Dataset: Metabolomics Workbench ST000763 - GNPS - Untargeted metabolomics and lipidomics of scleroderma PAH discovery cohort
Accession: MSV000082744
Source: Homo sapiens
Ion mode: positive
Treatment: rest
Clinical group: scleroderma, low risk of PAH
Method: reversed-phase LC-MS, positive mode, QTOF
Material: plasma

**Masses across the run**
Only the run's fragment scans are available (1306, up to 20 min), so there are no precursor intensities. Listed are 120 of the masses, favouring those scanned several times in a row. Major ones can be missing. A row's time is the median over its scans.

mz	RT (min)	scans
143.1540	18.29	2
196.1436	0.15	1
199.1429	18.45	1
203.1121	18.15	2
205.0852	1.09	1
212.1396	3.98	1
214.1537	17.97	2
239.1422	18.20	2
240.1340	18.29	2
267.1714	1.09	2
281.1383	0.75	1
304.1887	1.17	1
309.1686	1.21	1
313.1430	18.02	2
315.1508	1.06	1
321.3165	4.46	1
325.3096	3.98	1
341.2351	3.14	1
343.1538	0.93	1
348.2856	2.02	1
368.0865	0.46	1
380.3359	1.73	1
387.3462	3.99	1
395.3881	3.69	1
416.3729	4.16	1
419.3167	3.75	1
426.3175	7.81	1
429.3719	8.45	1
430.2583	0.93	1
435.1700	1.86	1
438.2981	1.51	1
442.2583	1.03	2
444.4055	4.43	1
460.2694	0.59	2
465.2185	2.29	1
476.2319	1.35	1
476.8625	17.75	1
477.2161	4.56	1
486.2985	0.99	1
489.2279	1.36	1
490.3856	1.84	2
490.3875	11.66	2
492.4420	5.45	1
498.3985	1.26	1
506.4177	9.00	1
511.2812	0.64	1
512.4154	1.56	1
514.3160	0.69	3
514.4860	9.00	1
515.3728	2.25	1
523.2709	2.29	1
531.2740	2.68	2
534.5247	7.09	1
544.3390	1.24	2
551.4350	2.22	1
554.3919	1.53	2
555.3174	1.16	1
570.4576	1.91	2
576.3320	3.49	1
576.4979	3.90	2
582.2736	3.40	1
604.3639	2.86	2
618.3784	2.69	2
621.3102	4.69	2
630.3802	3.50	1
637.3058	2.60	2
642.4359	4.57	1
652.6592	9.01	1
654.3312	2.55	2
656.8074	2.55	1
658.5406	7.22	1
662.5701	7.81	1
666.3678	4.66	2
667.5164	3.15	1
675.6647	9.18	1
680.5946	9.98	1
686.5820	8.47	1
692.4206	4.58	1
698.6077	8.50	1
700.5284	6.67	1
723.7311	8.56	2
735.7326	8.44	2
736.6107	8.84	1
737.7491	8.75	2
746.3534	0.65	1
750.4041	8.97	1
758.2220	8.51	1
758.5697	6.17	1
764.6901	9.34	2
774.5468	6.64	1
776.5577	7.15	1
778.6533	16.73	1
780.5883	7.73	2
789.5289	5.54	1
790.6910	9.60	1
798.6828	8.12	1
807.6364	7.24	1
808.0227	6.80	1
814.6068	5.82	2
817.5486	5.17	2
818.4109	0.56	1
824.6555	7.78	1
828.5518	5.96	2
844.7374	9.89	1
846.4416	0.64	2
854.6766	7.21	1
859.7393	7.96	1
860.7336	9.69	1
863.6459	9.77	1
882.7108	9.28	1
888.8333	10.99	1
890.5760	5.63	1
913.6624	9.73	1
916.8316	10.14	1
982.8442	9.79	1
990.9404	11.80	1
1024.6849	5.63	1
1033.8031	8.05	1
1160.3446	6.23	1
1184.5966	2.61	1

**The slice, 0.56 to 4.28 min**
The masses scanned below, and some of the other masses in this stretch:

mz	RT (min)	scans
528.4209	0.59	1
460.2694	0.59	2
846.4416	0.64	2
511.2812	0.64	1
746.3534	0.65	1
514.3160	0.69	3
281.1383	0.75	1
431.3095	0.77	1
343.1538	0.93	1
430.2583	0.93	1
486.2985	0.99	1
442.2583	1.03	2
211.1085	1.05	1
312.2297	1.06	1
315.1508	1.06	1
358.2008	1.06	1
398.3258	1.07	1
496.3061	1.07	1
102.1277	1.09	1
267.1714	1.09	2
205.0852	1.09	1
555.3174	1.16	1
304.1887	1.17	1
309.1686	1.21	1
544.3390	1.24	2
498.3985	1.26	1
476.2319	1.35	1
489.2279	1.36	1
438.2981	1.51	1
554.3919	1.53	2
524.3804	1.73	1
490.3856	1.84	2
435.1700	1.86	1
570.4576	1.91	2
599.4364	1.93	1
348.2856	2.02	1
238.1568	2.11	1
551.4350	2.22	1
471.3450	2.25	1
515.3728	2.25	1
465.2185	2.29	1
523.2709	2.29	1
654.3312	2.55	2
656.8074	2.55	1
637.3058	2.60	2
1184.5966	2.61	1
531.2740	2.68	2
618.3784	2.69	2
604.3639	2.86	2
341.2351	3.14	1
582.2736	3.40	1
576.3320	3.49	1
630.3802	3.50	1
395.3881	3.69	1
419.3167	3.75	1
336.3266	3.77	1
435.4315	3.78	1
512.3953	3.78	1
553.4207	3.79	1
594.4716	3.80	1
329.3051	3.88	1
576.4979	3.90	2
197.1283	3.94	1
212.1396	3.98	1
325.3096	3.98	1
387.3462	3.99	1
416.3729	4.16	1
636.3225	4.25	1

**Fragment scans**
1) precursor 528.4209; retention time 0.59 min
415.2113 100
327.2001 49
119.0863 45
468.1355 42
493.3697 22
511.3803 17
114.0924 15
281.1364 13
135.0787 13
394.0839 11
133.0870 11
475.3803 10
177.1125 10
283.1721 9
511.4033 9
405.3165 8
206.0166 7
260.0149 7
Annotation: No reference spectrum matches. Formula: undetermined. Small ions: 133.0870 C6H13O3+, 119.0863 C9H11+, 114.0924 C6H12NO+.

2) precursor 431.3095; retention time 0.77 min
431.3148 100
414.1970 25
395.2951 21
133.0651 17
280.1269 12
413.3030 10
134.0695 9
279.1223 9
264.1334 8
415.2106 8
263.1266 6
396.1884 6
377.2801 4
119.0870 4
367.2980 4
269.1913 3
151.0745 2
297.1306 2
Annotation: Tentative composition C22H43N2O6+. The call may need more than this one scan.

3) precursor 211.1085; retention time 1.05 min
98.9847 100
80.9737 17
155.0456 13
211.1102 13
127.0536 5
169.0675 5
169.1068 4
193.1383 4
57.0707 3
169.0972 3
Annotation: C8H20O4P+; most likely C8H19O4P as [M+H]+. No structure assigned. This scan alone may not settle the call.
Ranked candidates for C8H19O4P [M+H]+:
  0.11 Di-n-butyl phosphate, CCCCOP(=O)(O)OCCCC
  0.05 Octyl dihydrogen phosphate, CCCCCCCCOP(=O)(O)O
  0.84 something else
Fragment ions:
  80.9737 H2O3P+
  98.9847 H4O4P+
  211.1102 C8H20O4P+ (precursor)

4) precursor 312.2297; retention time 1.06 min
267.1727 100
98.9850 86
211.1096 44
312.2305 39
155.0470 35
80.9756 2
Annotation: C14H35NO4P+; most likely C14H31O4P as [M+NH4]+. No structure assigned.
Ranked candidates for C14H31O4P [M+NH4]+:
  0.11 dibutyl hexyl phosphate, CCCCCCOP(=O)(OCCCC)OCCCC
  0.04 butyl ethyl octyl phosphate, CCCCCCCCOP(=O)(OCC)OCCCC
  0.85 something else
Fragment ions:
  98.9850 H4O4P+
  155.0470 C4H12O4P+
  211.1096 C8H20O4P+
  267.1727 C12H28O4P+ (loss of C2H7N)
  312.2305 C14H35NO4P+ (precursor)

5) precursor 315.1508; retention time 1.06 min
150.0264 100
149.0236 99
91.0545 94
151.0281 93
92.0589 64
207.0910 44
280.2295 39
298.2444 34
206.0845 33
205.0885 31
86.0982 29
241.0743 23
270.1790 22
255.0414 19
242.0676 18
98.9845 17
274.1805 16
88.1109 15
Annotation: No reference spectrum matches. Formula: undetermined. Small ions: 91.0545 C7H7+.

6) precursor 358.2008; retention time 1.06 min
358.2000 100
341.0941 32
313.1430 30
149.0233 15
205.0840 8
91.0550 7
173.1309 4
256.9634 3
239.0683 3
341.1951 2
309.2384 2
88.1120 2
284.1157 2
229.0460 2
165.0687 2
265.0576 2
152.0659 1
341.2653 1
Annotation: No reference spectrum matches. Formula: undetermined. Precursor loses C2H7N to 313.1430. Small ions: 91.0550 C7H7+, 88.1120 C5H14N+.

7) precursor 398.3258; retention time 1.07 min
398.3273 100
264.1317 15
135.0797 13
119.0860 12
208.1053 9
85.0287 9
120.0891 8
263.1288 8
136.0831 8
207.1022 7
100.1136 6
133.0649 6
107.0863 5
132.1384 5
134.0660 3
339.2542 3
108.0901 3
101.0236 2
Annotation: Tentative composition C23H44NO4+.

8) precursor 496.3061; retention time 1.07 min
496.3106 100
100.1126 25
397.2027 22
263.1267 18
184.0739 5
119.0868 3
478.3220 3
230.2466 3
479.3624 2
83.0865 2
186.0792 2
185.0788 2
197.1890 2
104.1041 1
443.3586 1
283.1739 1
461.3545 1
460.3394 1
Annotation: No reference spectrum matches. Formula: undetermined. Small ions: 100.1126 C6H14N+, 83.0865 C6H11+.

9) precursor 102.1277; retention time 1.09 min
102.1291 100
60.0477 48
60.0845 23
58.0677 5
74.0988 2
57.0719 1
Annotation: Tentative composition C6H16N+.

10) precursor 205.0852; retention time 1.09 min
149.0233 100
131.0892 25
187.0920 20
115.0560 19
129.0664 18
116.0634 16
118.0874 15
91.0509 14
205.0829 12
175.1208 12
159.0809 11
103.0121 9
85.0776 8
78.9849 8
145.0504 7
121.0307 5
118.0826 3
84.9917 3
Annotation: The ion is C12H13O3+. This scan alone may not settle the call.

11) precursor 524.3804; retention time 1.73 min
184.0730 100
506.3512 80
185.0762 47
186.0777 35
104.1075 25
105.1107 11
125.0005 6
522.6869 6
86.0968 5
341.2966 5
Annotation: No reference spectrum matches. Formula: undetermined. Small ions: 104.1075 C5H14NO+, 86.0968 C5H12N+.

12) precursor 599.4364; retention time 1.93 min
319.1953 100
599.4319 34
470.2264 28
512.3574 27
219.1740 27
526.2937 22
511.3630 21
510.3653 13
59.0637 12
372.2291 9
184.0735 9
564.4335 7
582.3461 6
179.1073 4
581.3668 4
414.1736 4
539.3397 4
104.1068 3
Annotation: Tentative composition C30H63O11+. The call may need more than this one scan.

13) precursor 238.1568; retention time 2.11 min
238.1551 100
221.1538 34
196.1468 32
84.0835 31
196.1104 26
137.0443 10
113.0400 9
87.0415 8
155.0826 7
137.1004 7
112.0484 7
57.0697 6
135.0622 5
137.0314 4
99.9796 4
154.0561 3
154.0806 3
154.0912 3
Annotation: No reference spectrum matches. Formula: undetermined. Precursor loses C2H2O to 196.1468, C3H6 to 196.1104. Small ions: 57.0697 C4H9+.

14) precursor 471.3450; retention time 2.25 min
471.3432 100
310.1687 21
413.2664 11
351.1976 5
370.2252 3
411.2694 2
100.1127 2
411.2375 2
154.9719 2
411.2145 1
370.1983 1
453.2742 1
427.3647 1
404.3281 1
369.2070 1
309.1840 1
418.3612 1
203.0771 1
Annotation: Tentative composition C28H48NaO4+. This ion alone may not settle the call.

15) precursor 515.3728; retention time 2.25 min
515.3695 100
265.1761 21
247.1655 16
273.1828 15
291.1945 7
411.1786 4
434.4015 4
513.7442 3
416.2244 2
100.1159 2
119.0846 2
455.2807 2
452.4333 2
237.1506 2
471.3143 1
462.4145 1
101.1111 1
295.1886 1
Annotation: Tentative composition C30H52NaO5+. This scan alone may not settle the call.

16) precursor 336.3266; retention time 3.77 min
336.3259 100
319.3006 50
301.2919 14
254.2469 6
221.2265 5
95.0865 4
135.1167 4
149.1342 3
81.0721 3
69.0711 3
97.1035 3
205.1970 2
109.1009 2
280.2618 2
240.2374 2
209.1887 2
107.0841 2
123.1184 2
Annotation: Tentative composition C22H42NO+.
Fragment ions:
  95.0865 C7H11+
  109.1009 C8H13+
  135.1167 C10H15+
  221.2265 C16H29+
  254.2469 C16H32NO+ (loss of C6H10)
  319.3006 C22H39O+ (loss of NH3)
  336.3259 C22H42NO+ (precursor)

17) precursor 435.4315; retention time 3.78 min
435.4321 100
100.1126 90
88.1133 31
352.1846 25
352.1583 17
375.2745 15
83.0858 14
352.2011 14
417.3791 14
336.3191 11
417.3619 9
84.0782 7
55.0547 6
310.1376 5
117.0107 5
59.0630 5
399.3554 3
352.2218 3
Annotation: Tentative composition C28H55N2O+. This scan alone may not settle the call.

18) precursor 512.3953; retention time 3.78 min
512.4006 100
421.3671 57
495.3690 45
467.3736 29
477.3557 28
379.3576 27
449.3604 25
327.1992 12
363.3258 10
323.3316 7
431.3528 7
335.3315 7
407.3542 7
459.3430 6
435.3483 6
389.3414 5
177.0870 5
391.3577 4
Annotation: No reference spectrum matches. Candidate ion formulas, none certain: C29H54NO6+ 0.62. If right, neutral C29H50O6, [M+NH4]+. Under C29H54NO6+: fragment formulas: 495.3690 C29H51O6+, 467.3736 C28H51O5+, 435.3483 C27H47O4+, 431.3528 C28H47O3+, 421.3671 C27H49O3+, 407.3542 C26H47O3+, 391.3577 C26H47O2+, 389.3414 C26H45O2+, 379.3576 C25H47O2+, 363.3258 C24H43O2+, 335.3315 C23H43O+, 323.3316 C22H43O+. Precursor loses NH3 to 495.3690, CH3NO to 467.3736.

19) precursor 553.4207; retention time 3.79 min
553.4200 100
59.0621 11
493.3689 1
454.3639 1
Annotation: Tentative composition C31H57N2O6+. This ion alone may not settle the call.

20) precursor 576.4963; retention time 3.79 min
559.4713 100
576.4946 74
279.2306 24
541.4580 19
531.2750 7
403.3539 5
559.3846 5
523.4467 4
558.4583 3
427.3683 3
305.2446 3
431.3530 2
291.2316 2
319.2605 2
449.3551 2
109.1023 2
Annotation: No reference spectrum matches. Candidate ion formulas, none certain: C34H67NNaO4+ 0.08. Precursor loses NH3 to 559.4713.

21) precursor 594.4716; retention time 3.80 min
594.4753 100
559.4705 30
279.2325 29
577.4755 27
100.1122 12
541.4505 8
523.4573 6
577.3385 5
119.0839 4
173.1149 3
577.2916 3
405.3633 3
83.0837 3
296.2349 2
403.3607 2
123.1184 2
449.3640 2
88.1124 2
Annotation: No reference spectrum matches. Formula: undetermined. Small ions: 100.1122 C6H14N+, 88.1124 C5H14N+.

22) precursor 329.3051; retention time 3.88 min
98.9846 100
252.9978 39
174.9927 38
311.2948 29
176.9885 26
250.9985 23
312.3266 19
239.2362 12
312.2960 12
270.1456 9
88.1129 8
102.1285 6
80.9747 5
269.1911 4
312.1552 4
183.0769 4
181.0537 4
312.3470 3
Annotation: C20H41O3+; most likely C20H40O3 as [M+H]+. No structure assigned. Some main peaks are unassigned, so the spectrum may be mixed.

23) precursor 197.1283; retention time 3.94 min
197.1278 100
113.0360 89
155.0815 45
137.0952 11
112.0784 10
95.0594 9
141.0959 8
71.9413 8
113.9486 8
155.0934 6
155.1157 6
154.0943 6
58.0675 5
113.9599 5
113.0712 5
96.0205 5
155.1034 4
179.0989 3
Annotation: Tentative composition C10H17N2O2+.

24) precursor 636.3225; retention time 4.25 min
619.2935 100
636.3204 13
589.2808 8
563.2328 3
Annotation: Formula C27H51NO14 ([M+Na]+), rings plus double bonds: 3. No structure assigned.
Fragment ions:
  619.2935 C27H48NaO14+ (loss of NH3)
  636.3204 C27H51NNaO14+ (precursor)

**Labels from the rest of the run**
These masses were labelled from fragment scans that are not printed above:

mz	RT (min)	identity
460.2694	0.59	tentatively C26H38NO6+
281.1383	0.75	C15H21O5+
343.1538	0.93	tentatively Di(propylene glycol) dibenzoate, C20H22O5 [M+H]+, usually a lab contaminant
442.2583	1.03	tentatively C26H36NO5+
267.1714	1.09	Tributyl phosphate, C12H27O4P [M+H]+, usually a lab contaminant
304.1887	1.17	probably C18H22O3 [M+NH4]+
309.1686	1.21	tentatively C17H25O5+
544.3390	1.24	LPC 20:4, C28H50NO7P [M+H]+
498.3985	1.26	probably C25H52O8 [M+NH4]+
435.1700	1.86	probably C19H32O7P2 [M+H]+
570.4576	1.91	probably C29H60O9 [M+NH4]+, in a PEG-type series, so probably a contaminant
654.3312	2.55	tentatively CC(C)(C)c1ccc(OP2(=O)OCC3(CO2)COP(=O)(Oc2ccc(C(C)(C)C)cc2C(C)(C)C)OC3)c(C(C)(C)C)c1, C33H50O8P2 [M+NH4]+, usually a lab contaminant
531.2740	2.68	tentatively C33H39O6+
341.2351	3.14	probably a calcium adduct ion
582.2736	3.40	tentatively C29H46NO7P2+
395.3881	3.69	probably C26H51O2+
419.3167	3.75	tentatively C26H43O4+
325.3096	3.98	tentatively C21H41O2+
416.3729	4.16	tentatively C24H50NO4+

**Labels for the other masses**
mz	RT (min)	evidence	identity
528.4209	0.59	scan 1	no label
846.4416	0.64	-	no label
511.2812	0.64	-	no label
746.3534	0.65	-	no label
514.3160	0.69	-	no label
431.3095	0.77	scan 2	tentatively C22H43N2O6+
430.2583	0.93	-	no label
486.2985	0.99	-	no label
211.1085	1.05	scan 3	probably C8H19O4P [M+H]+
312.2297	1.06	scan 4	probably C14H31O4P [M+NH4]+
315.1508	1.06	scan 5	no label
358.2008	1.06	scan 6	no label
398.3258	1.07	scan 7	tentatively C23H44NO4+
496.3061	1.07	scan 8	no label
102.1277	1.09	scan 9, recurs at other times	tentatively C6H16N+ (perhaps background, or a peak's tail)
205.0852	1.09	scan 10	probably C12H13O3+
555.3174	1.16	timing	probably [2M+Na]+ of the molecule that gives 267.1714 (Tributyl phosphate), usually a lab contaminant
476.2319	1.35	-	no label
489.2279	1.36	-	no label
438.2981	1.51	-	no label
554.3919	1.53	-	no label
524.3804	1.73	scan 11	no label
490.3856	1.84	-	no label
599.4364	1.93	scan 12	tentatively C30H63O11+
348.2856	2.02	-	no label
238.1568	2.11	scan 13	no label
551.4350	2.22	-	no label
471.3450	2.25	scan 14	tentatively C28H48NaO4+
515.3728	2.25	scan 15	tentatively C30H52NaO5+
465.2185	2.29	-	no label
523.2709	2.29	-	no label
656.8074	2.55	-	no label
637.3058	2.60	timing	probably [M+H]+ of the molecule that gives 654.3312 (C33H50O8P2), usually a lab contaminant
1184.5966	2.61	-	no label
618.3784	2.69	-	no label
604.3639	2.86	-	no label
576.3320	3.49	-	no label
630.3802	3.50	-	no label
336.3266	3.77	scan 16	tentatively C22H42NO+
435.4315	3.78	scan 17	tentatively C28H55N2O+
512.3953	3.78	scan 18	no label
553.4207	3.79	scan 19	tentatively C31H57N2O6+
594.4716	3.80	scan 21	no label
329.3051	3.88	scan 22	probably C20H40O3 [M+H]+ (the spectrum may be mixed)
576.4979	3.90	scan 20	no label
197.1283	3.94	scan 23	tentatively C10H17N2O2+
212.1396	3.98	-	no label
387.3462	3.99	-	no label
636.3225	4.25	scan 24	probably C27H51NO14 [M+Na]+

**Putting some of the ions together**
- At 1.09 min, 2 masses probably come from one molecule, Tributyl phosphate (C12H27O4P), usually a lab contaminant: 267.1714 [M+H]+ and 555.3174 [2M+Na]+.
- At 2.55 min, 2 masses probably come from one molecule, tentatively CC(C)(C)c1ccc(OP2(=O)OCC3(CO2)COP(=O)(Oc2ccc(C(C)(C)C)cc2C(C)(C)C)OC3)c(C(C)(C)C)c1 (C33H50O8P2), usually a lab contaminant: 654.3312 [M+NH4]+ and 637.3058 [M+H]+.